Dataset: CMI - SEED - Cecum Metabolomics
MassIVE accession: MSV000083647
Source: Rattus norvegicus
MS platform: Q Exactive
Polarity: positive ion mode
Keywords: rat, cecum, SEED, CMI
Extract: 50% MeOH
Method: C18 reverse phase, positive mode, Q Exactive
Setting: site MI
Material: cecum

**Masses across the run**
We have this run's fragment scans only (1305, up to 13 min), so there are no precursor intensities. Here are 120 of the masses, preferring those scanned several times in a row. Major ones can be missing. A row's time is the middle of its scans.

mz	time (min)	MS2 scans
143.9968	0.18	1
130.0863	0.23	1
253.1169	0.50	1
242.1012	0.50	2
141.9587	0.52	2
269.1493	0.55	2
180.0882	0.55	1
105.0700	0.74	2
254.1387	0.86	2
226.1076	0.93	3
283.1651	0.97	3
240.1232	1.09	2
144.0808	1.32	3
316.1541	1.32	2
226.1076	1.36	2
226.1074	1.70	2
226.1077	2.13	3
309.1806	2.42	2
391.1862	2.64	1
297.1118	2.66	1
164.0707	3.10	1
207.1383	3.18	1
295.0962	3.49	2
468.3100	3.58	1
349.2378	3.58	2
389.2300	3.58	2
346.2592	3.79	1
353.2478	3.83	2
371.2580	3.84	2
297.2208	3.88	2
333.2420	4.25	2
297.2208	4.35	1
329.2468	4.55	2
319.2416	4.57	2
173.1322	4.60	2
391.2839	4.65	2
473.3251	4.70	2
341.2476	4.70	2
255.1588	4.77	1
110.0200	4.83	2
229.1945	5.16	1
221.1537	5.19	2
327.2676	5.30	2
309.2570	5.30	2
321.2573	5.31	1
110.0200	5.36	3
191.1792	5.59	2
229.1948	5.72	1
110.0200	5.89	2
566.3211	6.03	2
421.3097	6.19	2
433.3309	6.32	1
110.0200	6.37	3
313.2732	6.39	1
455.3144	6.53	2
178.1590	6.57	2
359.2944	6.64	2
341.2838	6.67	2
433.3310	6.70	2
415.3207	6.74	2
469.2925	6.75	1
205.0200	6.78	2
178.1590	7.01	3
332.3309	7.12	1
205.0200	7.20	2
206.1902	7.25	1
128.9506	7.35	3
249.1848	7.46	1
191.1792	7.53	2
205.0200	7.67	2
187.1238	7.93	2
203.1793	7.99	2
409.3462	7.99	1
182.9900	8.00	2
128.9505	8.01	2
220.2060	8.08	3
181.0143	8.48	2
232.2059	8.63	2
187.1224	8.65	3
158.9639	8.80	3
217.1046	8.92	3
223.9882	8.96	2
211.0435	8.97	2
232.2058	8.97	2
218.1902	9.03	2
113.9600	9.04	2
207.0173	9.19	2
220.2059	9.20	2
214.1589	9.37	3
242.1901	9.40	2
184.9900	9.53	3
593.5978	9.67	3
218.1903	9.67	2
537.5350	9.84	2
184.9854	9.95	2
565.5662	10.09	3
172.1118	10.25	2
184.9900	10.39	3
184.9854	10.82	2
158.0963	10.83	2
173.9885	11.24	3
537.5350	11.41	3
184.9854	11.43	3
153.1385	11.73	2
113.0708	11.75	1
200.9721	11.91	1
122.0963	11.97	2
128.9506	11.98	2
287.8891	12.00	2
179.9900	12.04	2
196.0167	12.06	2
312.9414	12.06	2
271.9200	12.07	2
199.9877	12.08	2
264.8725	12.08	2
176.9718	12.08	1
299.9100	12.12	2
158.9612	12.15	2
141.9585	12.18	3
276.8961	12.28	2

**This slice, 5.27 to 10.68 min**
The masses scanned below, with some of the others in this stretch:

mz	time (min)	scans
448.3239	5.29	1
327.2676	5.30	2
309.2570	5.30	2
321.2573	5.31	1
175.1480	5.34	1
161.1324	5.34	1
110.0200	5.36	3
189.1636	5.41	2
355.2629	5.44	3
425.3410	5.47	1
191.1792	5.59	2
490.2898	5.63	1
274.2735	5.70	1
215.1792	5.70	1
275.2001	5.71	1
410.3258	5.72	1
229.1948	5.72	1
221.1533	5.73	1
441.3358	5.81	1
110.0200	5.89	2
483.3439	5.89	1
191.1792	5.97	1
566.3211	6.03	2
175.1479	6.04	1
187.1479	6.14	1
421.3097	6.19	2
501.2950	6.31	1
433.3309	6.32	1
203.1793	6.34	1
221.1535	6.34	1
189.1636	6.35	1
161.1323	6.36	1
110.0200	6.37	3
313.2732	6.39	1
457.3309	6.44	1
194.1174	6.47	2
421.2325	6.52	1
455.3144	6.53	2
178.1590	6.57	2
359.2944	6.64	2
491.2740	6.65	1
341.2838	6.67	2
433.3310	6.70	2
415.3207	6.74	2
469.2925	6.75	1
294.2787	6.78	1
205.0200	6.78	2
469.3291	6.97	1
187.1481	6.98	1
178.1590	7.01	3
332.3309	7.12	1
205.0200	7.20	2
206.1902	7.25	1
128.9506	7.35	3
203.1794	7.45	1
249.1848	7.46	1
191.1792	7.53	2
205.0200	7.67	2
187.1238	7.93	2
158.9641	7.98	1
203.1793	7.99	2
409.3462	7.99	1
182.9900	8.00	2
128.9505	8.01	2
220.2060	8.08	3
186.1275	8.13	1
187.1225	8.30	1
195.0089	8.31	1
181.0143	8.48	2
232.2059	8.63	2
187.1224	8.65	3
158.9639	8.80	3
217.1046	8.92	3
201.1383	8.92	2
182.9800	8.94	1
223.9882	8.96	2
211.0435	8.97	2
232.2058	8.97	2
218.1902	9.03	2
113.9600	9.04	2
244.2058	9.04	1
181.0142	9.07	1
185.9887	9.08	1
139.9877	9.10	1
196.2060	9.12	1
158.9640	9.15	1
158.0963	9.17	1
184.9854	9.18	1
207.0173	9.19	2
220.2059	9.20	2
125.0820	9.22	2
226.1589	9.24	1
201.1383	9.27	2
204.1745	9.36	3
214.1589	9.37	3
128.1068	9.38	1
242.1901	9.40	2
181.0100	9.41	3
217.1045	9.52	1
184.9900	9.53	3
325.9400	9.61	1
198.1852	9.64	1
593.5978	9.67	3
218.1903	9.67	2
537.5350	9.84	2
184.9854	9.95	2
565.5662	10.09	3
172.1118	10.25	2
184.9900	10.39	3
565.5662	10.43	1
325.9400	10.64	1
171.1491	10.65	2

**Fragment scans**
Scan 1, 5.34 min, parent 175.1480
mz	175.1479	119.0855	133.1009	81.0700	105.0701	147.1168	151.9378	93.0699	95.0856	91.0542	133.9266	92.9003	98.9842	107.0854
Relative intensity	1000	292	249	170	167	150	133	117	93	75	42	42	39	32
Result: Ion formula C13H19+; adduct and structure open. Confidence 1.00.
Peak assignments:
m/z 175.1479 C13H19+ (precursor)
m/z 147.1168 C11H15+ (C2H4 lost)
m/z 133.1009 C10H13+ (C3H6 lost)
m/z 119.0855 C9H11+ (C4H8 lost)
m/z 107.0854 C8H11+ (C5H8 lost)
m/z 105.0701 C8H9+ (C5H10 lost)
m/z 95.0856 C7H11+ (C6H8 lost)
m/z 93.0699 C7H9+ (C6H10 lost)
m/z 91.0542 C7H7+ (C6H12 lost)
m/z 81.0700 C6H9+ (C7H10 lost)

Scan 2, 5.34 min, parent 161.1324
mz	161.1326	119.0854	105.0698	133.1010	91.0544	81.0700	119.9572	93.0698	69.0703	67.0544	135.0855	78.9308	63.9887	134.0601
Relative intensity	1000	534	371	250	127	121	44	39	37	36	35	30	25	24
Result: Ion formula C12H17+; adduct and structure open. Confidence 0.99.
Peak assignments:
m/z 161.1326 C12H17+ (precursor)
m/z 133.1010 C10H13+ (C2H4 lost)
m/z 119.0854 C9H11+ (C3H6 lost)
m/z 105.0698 C8H9+ (C4H8 lost)
m/z 93.0698 C7H9+ (C5H8 lost)
m/z 91.0544 C7H7+ (C5H10 lost)
m/z 81.0700 C6H9+ (C6H8 lost)
m/z 69.0703 C5H9+ (C7H8 lost)
m/z 67.0544 C5H7+ (C7H10 lost)

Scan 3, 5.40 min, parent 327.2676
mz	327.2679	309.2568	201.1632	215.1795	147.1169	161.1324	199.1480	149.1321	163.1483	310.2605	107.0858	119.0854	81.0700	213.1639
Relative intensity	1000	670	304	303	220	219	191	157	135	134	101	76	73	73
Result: Ion formula C23H35O+; adduct and structure open. Confidence 1.00. Class: Steroids and steroid derivatives.
Peak assignments:
m/z 327.2679 C23H35O+ (precursor)
m/z 309.2568 C23H33+ (H2O lost)
m/z 215.1795 C16H23+
m/z 213.1639 C16H21+
m/z 201.1632 C15H21+
m/z 199.1480 C15H19+
m/z 163.1483 C12H19+
m/z 161.1324 C12H17+
m/z 149.1321 C11H17+
m/z 147.1169 C11H15+
m/z 119.0854 C9H11+
m/z 107.0858 C8H11+
m/z 81.0700 C6H9+
Possible structures for C23H34O [M+H]+ (probability):
0.07 C=C1C=CCC23CCC4C(CCC5CC(O)CCC54C)C2CCC13
0.06 C#CC(C)C1CCC2C3CC=C4CC(O)CCC4(C)C3CCC12C
0.03 CC1CC(O)CC2CCC3=C4CCC5CCCCC5C4=CCC3C12
0.84 other

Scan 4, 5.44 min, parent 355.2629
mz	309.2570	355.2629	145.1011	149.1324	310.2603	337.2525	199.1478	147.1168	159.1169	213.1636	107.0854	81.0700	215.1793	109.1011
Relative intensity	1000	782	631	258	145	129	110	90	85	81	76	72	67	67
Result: Ion formula C24H35O2+; adduct and structure open. Confidence 1.00. Class: Steroids and steroid derivatives.
Peak assignments:
m/z 355.2629 C24H35O2+ (precursor)
m/z 337.2525 C24H33O+ (H2O lost)
m/z 309.2570 C23H33+ (CH2O2 lost)
m/z 215.1793 C16H23+
m/z 213.1636 C16H21+
m/z 199.1478 C15H19+
m/z 159.1169 C12H15+
m/z 149.1324 C11H17+
m/z 147.1168 C11H15+
m/z 145.1011 C11H13+
m/z 109.1011 C8H13+
m/z 107.0854 C8H11+
m/z 81.0700 C6H9+

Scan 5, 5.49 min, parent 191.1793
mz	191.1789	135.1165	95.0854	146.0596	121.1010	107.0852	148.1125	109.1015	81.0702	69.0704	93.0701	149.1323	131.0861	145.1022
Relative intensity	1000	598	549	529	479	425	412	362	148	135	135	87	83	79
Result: Ion formula C14H23+; adduct and structure open. Confidence 1.00.
Peak assignments:
m/z 191.1789 C14H23+ (precursor)
m/z 149.1323 C11H17+ (C3H6 lost)
m/z 135.1165 C10H15+ (C4H8 lost)
m/z 121.1010 C9H13+ (C5H10 lost)
m/z 109.1015 C8H13+ (C6H10 lost)
m/z 107.0852 C8H11+ (C6H12 lost)
m/z 95.0854 C7H11+ (C7H12 lost)
m/z 93.0701 C7H9+ (C7H14 lost)
m/z 81.0702 C6H9+
m/z 69.0704 C5H9+

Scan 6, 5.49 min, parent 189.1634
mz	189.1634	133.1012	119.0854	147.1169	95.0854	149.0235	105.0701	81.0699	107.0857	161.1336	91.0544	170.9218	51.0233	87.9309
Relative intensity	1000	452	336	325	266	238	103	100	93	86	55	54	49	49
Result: Ion formula C14H21+; adduct and structure open. Confidence 1.00.
Peak assignments:
m/z 189.1634 C14H21+ (precursor)
m/z 147.1169 C11H15+ (C3H6 lost)
m/z 133.1012 C10H13+ (C4H8 lost)
m/z 119.0854 C9H11+ (C5H10 lost)
m/z 107.0857 C8H11+ (C6H10 lost)
m/z 105.0701 C8H9+ (C6H12 lost)
m/z 95.0854 C7H11+ (C7H10 lost)
m/z 91.0544 C7H7+ (C7H14 lost)
m/z 81.0699 C6H9+
m/z 51.0233 C4H3+

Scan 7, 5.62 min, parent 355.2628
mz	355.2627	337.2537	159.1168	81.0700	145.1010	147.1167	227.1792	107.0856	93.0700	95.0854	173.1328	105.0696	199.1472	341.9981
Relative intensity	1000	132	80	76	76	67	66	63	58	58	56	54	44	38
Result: Ion formula C24H35O2+; adduct and structure open. Confidence 0.99. Class: Steroids and steroid derivatives.
Peak assignments:
m/z 355.2627 C24H35O2+ (precursor)
m/z 337.2537 C24H33O+ (H2O lost)
m/z 227.1792 C17H23+
m/z 199.1472 C15H19+
m/z 173.1328 C13H17+
m/z 159.1168 C12H15+
m/z 147.1167 C11H15+
m/z 145.1010 C11H13+
m/z 107.0856 C8H11+
m/z 105.0696 C8H9+
m/z 95.0854 C7H11+
m/z 93.0700 C7H9+
m/z 81.0700 C6H9+

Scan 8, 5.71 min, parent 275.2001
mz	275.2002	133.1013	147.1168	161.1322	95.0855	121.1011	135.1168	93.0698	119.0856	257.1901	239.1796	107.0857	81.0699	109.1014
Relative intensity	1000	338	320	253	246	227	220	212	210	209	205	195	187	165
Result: Ion formula C18H27O2+; adduct and structure open. Confidence 1.00.
Peak assignments:
m/z 275.2002 C18H27O2+ (precursor)
m/z 257.1901 C18H25O+ (H2O lost)
m/z 239.1796 C18H23+ (2 H2O lost)
m/z 161.1322 C12H17+
m/z 147.1168 C11H15+
m/z 135.1168 C10H15+
m/z 133.1013 C10H13+
m/z 121.1011 C9H13+
m/z 119.0856 C9H11+
m/z 109.1014 C8H13+
m/z 107.0857 C8H11+
m/z 95.0855 C7H11+
m/z 93.0698 C7H9+
m/z 81.0699 C6H9+

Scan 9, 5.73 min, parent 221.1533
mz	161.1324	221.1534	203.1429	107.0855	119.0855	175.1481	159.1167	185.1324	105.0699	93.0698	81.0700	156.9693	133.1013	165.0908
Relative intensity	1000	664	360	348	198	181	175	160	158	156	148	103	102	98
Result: Ion formula C14H21O2+; adduct and structure open. Confidence 1.00.
Peak assignments:
m/z 221.1534 C14H21O2+ (precursor)
m/z 203.1429 C14H19O+ (H2O lost)
m/z 185.1324 C14H17+ (2 H2O lost)
m/z 175.1481 C13H19+ (CH2O2 lost)
m/z 165.0908 C10H13O2+ (C4H8 lost)
m/z 161.1324 C12H17+ (C2H4O2 lost)
m/z 159.1167 C12H15+ (C2H6O2 lost)
m/z 133.1013 C10H13+ (C4H8O2 lost)
m/z 119.0855 C9H11+
m/z 107.0855 C8H11+
m/z 105.0699 C8H9+
m/z 93.0698 C7H9+
m/z 81.0700 C6H9+

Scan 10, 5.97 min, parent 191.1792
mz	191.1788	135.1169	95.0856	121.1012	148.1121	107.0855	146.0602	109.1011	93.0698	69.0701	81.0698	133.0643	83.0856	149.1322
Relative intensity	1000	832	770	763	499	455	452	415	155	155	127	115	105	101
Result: Ion formula C14H23+; adduct and structure open. Confidence 1.00.
Peak assignments:
m/z 191.1788 C14H23+ (precursor)
m/z 149.1322 C11H17+ (C3H6 lost)
m/z 135.1169 C10H15+ (C4H8 lost)
m/z 121.1012 C9H13+ (C5H10 lost)
m/z 109.1011 C8H13+ (C6H10 lost)
m/z 107.0855 C8H11+ (C6H12 lost)
m/z 95.0856 C7H11+ (C7H12 lost)
m/z 93.0698 C7H9+ (C7H14 lost)
m/z 83.0856 C6H11+
m/z 81.0698 C6H9+
m/z 69.0701 C5H9+

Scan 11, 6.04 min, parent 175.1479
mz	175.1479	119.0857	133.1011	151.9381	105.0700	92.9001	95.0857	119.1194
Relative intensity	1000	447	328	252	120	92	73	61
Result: Ion formula C13H19+; adduct and structure open. Confidence 1.00.
Peak assignments:
m/z 175.1479 C13H19+ (precursor)
m/z 133.1011 C10H13+ (C3H6 lost)
m/z 119.0857 C9H11+ (C4H8 lost)
m/z 105.0700 C8H9+ (C5H10 lost)
m/z 95.0857 C7H11+ (C6H8 lost)

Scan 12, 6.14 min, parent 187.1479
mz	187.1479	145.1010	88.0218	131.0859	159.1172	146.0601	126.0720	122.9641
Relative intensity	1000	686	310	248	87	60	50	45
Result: Ion formula C14H19+; adduct and structure open. Confidence 1.00.
Peak assignments:
m/z 187.1479 C14H19+ (precursor)
m/z 159.1172 C12H15+ (C2H4 lost)
m/z 145.1010 C11H13+ (C3H6 lost)
m/z 131.0859 C10H11+ (C4H8 lost)

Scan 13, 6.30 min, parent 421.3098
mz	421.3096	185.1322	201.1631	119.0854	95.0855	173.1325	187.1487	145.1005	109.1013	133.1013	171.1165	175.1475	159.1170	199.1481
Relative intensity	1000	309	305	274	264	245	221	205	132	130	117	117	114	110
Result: Ion formula C29H41O2+; adduct and structure open. Confidence 0.99.
Peak assignments:
m/z 421.3096 C29H41O2+ (precursor)
m/z 201.1631 C15H21+
m/z 199.1481 C15H19+
m/z 187.1487 C14H19+
m/z 185.1322 C14H17+
m/z 175.1475 C13H19+
m/z 173.1325 C13H17+
m/z 171.1165 C13H15+
m/z 159.1170 C12H15+
m/z 145.1005 C11H13+
m/z 133.1013 C10H13+
m/z 119.0854 C9H11+
m/z 109.1013 C8H13+
m/z 95.0855 C7H11+

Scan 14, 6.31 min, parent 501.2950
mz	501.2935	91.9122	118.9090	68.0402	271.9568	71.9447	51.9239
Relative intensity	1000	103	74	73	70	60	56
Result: Ion formula C24H47NaO7P+; adduct and structure open. This ion alone may not settle the call.

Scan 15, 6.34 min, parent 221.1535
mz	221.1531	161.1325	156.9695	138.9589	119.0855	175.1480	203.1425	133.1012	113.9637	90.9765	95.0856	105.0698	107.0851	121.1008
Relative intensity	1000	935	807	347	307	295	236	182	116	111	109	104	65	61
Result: Ion C14H21O2+, likely [M+H]+ of C14H20O2; structure open. Confidence 0.88.
Peak assignments:
m/z 221.1531 C14H21O2+ (precursor)
m/z 203.1425 C14H19O+ (H2O lost)
m/z 175.1480 C13H19+ (CH2O2 lost)
m/z 161.1325 C12H17+ (C2H4O2 lost)
m/z 133.1012 C10H13+ (C4H8O2 lost)
m/z 121.1008 C9H13+
m/z 119.0855 C9H11+
m/z 107.0851 C8H11+
m/z 105.0698 C8H9+
m/z 95.0856 C7H11+

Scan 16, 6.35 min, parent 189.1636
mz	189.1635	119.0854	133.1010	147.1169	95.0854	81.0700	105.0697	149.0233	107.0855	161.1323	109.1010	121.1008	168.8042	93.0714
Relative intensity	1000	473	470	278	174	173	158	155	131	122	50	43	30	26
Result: Ion formula C14H21+; adduct and structure open. Confidence 1.00.
Peak assignments:
m/z 189.1635 C14H21+ (precursor)
m/z 161.1323 C12H17+ (C2H4 lost)
m/z 147.1169 C11H15+ (C3H6 lost)
m/z 133.1010 C10H13+ (C4H8 lost)
m/z 121.1008 C9H13+ (C5H8 lost)
m/z 119.0854 C9H11+ (C5H10 lost)
m/z 109.1010 C8H13+ (C6H8 lost)
m/z 107.0855 C8H11+ (C6H10 lost)
m/z 105.0697 C8H9+ (C6H12 lost)
m/z 95.0854 C7H11+ (C7H10 lost)
m/z 81.0700 C6H9+

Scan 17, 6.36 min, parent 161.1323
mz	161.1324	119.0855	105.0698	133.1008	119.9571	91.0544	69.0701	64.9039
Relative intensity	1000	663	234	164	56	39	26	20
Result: Ion formula C12H17+; adduct and structure open. Confidence 1.00.
Peak assignments:
m/z 161.1324 C12H17+ (precursor)
m/z 133.1008 C10H13+ (C2H4 lost)
m/z 119.0855 C9H11+ (C3H6 lost)
m/z 105.0698 C8H9+ (C4H8 lost)
m/z 91.0544 C7H7+ (C5H10 lost)

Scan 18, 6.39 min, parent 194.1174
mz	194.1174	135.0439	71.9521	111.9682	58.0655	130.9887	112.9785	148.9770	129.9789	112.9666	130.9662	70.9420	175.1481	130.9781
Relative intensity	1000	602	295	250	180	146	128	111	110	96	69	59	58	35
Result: Ion C11H16NO2+, likely [M]+ of C11H16NO2; structure open.

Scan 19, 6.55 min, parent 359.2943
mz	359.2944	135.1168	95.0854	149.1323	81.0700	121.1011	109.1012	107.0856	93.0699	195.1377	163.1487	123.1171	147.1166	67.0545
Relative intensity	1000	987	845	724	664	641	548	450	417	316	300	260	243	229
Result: Level 2: Lithocholic acid | C24H40O3 | [M+H-H2O]+ | CC(CCC(=O)O)C1CCC2C3CCC4CC(O)CCC4(C)C3CCC12C. (Steroids and steroid derivatives).
Peak assignments:
m/z 359.2944 C24H39O2+ (precursor)
m/z 195.1377 C12H19O2+
m/z 163.1487 C12H19+
m/z 149.1323 C11H17+
m/z 147.1166 C11H15+
m/z 135.1168 C10H15+
m/z 123.1171 C9H15+
m/z 121.1011 C9H13+
m/z 109.1012 C8H13+
m/z 107.0856 C8H11+
m/z 95.0854 C7H11+
m/z 93.0699 C7H9+
m/z 81.0700 C6H9+
m/z 67.0545 C5H7+

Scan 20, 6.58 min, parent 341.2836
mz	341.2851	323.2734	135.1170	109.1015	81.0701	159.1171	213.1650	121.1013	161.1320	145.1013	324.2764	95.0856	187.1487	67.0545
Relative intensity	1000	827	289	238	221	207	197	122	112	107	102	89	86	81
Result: Ion formula C24H37O+; adduct and structure open. Confidence 1.00. Class: Steroids and steroid derivatives.
Peak assignments:
m/z 341.2851 C24H37O+ (precursor)
m/z 323.2734 C24H35+ (H2O lost)
m/z 187.1487 C14H19+
m/z 161.1320 C12H17+
m/z 159.1171 C12H15+
m/z 145.1013 C11H13+
m/z 135.1170 C10H15+
m/z 121.1013 C9H13+
m/z 109.1015 C8H13+
m/z 95.0856 C7H11+
m/z 81.0701 C6H9+
m/z 67.0545 C5H7+

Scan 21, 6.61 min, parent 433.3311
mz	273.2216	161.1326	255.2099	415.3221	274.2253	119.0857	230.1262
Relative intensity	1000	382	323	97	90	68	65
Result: Ion formula C27H45O4+; adduct and structure open. Confidence 1.00.
Peak assignments:
m/z 415.3221 C27H43O3+ (H2O lost)
m/z 273.2216 C19H29O+
m/z 255.2099 C19H27+
m/z 161.1326 C12H17+
m/z 119.0857 C9H11+

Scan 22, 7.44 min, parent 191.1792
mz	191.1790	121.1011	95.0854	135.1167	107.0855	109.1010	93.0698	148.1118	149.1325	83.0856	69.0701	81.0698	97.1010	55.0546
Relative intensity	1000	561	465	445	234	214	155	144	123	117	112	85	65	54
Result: Ion formula C14H23+; adduct and structure open. Confidence 1.00.
Peak assignments:
m/z 191.1790 C14H23+ (precursor)
m/z 149.1325 C11H17+ (C3H6 lost)
m/z 135.1167 C10H15+ (C4H8 lost)
m/z 121.1011 C9H13+ (C5H10 lost)
m/z 109.1010 C8H13+ (C6H10 lost)
m/z 107.0855 C8H11+ (C6H12 lost)
m/z 97.1010 C7H13+ (C7H10 lost)
m/z 95.0854 C7H11+ (C7H12 lost)
m/z 93.0698 C7H9+ (C7H14 lost)
m/z 83.0856 C6H11+
m/z 81.0698 C6H9+
m/z 69.0701 C5H9+
m/z 55.0546 C4H7+

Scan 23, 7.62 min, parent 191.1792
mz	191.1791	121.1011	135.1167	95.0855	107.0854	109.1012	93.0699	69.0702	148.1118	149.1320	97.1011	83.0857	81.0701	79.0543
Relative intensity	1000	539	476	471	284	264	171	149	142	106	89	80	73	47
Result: Ion formula C14H23+; adduct and structure open. Confidence 1.00.
Peak assignments:
m/z 191.1791 C14H23+ (precursor)
m/z 149.1320 C11H17+ (C3H6 lost)
m/z 135.1167 C10H15+ (C4H8 lost)
m/z 121.1011 C9H13+ (C5H10 lost)
m/z 109.1012 C8H13+ (C6H10 lost)
m/z 107.0854 C8H11+ (C6H12 lost)
m/z 97.1011 C7H13+ (C7H10 lost)
m/z 95.0855 C7H11+ (C7H12 lost)
m/z 93.0699 C7H9+ (C7H14 lost)
m/z 83.0857 C6H11+
m/z 81.0701 C6H9+
m/z 79.0543 C6H7+
m/z 69.0702 C5H9+

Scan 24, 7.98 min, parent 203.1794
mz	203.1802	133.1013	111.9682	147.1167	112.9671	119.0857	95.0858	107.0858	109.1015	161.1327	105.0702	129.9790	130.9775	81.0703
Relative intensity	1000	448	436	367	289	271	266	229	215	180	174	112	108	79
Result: Ion formula C15H23+; adduct and structure open. Confidence 1.00.
Peak assignments:
m/z 203.1802 C15H23+ (precursor)
m/z 161.1327 C12H17+ (C3H6 lost)
m/z 147.1167 C11H15+ (C4H8 lost)
m/z 133.1013 C10H13+ (C5H10 lost)
m/z 119.0857 C9H11+ (C6H12 lost)
m/z 109.1015 C8H13+ (C7H10 lost)
m/z 107.0858 C8H11+ (C7H12 lost)
m/z 105.0702 C8H9+ (C7H14 lost)
m/z 95.0858 C7H11+
m/z 81.0703 C6H9+

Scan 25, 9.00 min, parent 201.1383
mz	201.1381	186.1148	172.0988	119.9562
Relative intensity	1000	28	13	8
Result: Ion C13H17N2+, likely [M+H]+ of C13H16N2; structure open. Confidence 0.91.
Peak assignments:
m/z 201.1381 C13H17N2+ (precursor)
m/z 186.1148 C12H14N2+•
m/z 172.0988 C11H12N2+•
Possible structures for C13H16N2 [M+H]+ (probability):
0.08 6-ethyl-1-propan-2-yl-2,7-naphthyridine, CCc1cc2ccnc(C(C)C)c2cn1
0.06 N-methyl-6-propylquinolin-4-amine, CCCc1ccc2nccc(NC)c2c1
0.03 3-ethyl-2,4-dimethyl-5-(1H-pyrrol-2-ylmethylidene)pyrrole, CCC1=C(C)C(=Cc2ccc[nH]2)N=C1C
0.83 other

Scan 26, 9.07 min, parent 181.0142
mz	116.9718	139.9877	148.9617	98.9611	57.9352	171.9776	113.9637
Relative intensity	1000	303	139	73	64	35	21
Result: Likely inorganic or metal-containing ion. Confidence 0.80.

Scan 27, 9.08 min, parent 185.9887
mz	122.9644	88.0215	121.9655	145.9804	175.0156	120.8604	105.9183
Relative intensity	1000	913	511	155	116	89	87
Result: Likely inorganic or metal-containing ion. A better scan would help confirm this. Confidence 0.78.

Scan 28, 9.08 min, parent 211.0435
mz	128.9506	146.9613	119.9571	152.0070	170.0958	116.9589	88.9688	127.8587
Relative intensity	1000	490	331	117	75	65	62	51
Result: Likely inorganic or metal-containing ion. Confidence 0.80.

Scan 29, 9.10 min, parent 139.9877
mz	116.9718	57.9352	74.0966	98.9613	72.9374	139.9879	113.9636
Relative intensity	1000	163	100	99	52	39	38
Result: Likely inorganic or metal-containing ion. A better scan would help confirm this. Confidence 0.78.

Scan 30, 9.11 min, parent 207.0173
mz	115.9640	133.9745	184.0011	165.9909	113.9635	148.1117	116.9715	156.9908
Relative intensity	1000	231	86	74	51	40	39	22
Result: Likely inorganic or metal-containing ion. Confidence 0.80.

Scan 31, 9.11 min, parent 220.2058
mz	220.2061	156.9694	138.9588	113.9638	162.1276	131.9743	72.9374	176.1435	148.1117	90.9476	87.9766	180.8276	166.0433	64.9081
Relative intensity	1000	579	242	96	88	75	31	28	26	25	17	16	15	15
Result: Likely inorganic or metal-containing ion. Confidence 0.80.

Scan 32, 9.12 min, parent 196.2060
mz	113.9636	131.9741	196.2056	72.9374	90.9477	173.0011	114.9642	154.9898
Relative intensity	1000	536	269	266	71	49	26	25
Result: Likely inorganic or metal-containing ion. Confidence 0.80.

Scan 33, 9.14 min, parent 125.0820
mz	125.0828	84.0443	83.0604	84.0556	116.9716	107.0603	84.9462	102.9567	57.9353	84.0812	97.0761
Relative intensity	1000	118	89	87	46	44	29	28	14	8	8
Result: Fragments with one fitting formula: 97.0761 C5H9N2+, 84.0812 C5H10N+, 84.0556 C3H6N3+, 84.0443 C4H6NO+, 83.0604 C4H7N2+. Possible markers: 84.0443 (glutamate or glutamine fragment). No formula scored well. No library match.

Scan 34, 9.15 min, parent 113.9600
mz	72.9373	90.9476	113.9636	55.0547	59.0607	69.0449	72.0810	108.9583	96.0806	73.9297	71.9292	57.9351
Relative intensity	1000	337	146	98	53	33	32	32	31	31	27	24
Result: Likely inorganic or metal-containing ion. Confidence 0.80.

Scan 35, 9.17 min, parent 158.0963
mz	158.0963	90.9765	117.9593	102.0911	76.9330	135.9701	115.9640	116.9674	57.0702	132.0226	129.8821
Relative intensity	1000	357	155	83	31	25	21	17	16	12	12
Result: Likely inorganic or metal-containing ion. A better scan would help confirm this. Confidence 0.78.

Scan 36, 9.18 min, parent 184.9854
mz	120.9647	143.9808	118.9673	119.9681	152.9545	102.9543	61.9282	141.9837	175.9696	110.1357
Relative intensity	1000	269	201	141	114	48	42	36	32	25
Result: Likely inorganic or metal-containing ion. Confidence 0.80.

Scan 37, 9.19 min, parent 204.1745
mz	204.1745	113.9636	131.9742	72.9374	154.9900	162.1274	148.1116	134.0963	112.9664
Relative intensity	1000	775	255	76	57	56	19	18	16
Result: Best ion formula, uncertain: C14H22N+. This spectrum alone may not be enough to confirm it. Some main peaks are unassigned, so the spectrum may be mixed.

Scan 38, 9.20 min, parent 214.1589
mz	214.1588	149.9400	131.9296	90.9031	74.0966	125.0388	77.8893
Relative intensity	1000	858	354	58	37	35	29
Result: Likely inorganic or metal-containing ion. Confidence 0.80.

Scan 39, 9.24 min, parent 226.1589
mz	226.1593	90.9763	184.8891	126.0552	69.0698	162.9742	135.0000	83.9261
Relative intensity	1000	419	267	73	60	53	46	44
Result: Best ion formula, uncertain: C16H20N+. A better scan would help confirm this.

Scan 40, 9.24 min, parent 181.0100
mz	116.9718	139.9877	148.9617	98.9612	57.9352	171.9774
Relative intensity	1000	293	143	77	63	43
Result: Likely inorganic or metal-containing ion. Confidence 0.80.

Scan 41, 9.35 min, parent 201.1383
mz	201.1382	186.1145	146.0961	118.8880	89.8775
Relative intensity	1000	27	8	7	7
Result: Ion C13H17N2+, likely [M+H]+ of C13H16N2; structure open. Confidence 0.91.
Peak assignments:
m/z 201.1382 C13H17N2+ (precursor)
m/z 186.1145 C12H14N2+•
m/z 146.0961 C10H12N+ (C3H5N lost)

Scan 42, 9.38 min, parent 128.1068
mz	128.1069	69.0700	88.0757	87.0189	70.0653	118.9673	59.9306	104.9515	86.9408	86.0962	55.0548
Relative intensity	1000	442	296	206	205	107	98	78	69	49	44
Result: Ion formula C7H14NO+; adduct and structure open. Confidence 0.99.
Peak assignments:
m/z 128.1069 C7H14NO+ (precursor)
m/z 88.0757 C4H10NO+ (C3H4 lost)
m/z 86.0962 C5H12N+ (C2H2O lost)
m/z 70.0653 C4H8N+ (C3H6O lost)
m/z 69.0700 C5H9+ (C2H5NO lost)
m/z 55.0548 C4H7+ (C3H7NO lost)
Possible structures for C7H13NO [M+H]+ (probability):
0.13 1-acetylpiperidine, CC(=O)N1CCCCC1
0.87 other

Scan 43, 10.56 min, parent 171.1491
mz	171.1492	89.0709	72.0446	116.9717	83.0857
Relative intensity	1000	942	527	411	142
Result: Ion C9H19N2O+, likely [M+H]+ of C9H18N2O; structure open. Confidence 0.95.
Peak assignments:
m/z 171.1492 C9H19N2O+ (precursor)
m/z 89.0709 C3H9N2O+ (C6H10 lost)
m/z 83.0857 C6H11+ (C3H8N2O lost)
m/z 72.0446 C3H6NO+ (C6H13N lost)
Possible structures for C9H18N2O [M+H]+ (probability):
0.31 3-Cyclohexyl-1,1-dimethylurea, CN(C)C(=O)NC1CCCCC1
0.69 other

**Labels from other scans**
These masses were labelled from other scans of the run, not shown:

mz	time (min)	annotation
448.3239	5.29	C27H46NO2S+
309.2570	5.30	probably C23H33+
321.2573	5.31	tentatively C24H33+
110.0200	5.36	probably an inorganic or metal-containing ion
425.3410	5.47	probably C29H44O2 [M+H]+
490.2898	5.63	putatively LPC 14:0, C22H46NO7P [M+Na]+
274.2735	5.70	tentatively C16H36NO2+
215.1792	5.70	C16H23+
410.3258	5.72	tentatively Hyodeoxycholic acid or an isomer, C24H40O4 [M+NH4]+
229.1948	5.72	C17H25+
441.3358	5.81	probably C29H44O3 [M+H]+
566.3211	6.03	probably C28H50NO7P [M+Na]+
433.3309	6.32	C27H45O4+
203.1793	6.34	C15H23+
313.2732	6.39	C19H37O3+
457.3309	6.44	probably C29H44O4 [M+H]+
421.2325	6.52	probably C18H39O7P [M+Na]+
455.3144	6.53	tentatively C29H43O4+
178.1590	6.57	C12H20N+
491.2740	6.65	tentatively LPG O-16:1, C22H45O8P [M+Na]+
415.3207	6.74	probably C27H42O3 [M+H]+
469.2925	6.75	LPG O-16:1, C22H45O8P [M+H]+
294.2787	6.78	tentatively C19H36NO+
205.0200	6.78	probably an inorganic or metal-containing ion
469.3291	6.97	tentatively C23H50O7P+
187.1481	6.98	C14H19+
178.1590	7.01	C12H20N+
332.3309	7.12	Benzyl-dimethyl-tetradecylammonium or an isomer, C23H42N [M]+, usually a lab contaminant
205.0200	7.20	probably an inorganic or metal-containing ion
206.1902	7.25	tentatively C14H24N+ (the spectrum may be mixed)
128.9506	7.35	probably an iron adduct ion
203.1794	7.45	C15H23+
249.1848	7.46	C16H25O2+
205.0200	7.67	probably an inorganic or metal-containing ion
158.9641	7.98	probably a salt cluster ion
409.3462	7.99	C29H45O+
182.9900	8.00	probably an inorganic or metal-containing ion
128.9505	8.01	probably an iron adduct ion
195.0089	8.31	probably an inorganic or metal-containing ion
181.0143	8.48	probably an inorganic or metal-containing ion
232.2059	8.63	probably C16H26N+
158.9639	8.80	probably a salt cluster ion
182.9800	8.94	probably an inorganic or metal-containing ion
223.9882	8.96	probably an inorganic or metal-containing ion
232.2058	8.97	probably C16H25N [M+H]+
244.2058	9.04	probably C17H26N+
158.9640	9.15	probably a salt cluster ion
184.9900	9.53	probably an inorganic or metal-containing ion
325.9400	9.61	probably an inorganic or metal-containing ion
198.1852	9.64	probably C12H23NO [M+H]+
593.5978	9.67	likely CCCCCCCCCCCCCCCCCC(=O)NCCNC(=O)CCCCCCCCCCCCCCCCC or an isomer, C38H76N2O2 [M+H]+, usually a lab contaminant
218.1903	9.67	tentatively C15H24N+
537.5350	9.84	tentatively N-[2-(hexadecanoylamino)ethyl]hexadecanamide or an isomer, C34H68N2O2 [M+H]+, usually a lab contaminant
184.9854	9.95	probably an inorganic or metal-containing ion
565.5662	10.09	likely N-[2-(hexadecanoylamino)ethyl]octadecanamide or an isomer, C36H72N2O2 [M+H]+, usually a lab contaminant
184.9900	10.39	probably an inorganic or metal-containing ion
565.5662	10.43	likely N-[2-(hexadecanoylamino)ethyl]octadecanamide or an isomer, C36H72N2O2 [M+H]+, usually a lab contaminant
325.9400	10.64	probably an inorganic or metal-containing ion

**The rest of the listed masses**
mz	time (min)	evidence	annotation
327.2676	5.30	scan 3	C23H35O+
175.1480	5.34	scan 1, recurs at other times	C13H19+ (perhaps background, or a peak's tail)
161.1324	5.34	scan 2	C12H17+
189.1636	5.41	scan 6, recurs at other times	C14H21+ (perhaps background, or a peak's tail)
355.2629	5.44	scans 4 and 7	C24H35O2+
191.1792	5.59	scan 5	C14H23+
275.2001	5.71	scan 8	C18H27O2+
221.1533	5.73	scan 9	C14H21O2+
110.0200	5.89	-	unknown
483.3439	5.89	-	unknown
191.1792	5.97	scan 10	C14H23+
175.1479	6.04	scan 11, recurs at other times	C13H19+ (perhaps background, or a peak's tail)
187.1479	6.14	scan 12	C14H19+
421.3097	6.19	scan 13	C29H41O2+
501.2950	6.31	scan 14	probably C24H47NaO7P+
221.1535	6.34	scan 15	probably C14H20O2 [M+H]+
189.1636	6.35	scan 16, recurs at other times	C14H21+ (perhaps background, or a peak's tail)
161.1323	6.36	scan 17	C12H17+
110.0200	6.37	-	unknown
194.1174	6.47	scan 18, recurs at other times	probably C11H16NO2 [M]+ (perhaps background, or a peak's tail)
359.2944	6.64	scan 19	putatively Lithocholic acid, C24H40O3 [M+H-H2O]+
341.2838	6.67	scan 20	C24H37O+
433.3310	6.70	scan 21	C27H45O4+
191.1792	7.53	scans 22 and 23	C14H23+
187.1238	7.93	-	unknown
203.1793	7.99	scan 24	C15H23+
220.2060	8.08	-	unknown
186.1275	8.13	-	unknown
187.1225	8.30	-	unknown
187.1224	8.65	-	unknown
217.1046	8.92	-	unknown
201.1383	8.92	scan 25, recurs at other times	probably C13H16N2 [M+H]+ (perhaps background, or a peak's tail)
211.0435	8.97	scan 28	probably an inorganic or metal-containing ion
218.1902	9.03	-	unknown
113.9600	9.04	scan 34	probably an inorganic or metal-containing ion
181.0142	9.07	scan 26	probably an inorganic or metal-containing ion
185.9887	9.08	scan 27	probably an inorganic or metal-containing ion
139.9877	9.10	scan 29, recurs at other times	probably an inorganic or metal-containing ion (perhaps background, or a peak's tail)
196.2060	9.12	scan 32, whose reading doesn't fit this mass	unknown
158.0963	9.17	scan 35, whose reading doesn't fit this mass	unknown
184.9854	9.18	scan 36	probably an inorganic or metal-containing ion
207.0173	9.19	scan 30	probably an inorganic or metal-containing ion
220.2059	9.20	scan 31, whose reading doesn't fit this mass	unknown
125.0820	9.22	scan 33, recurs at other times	unknown (perhaps background, or a peak's tail)
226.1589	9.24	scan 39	tentatively C16H20N+
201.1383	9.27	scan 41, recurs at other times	probably C13H16N2 [M+H]+ (perhaps background, or a peak's tail)
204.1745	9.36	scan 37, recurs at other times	tentatively C14H22N+ (the spectrum may be mixed) (perhaps background, or a peak's tail)
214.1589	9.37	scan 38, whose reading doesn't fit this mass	unknown
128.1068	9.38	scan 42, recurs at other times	C7H14NO+ (perhaps background, or a peak's tail)
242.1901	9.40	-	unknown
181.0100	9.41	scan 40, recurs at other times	probably an inorganic or metal-containing ion (perhaps background, or a peak's tail)
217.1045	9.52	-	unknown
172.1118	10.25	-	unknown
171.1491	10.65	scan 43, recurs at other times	probably C9H18N2O [M+H]+ (perhaps background, or a peak's tail)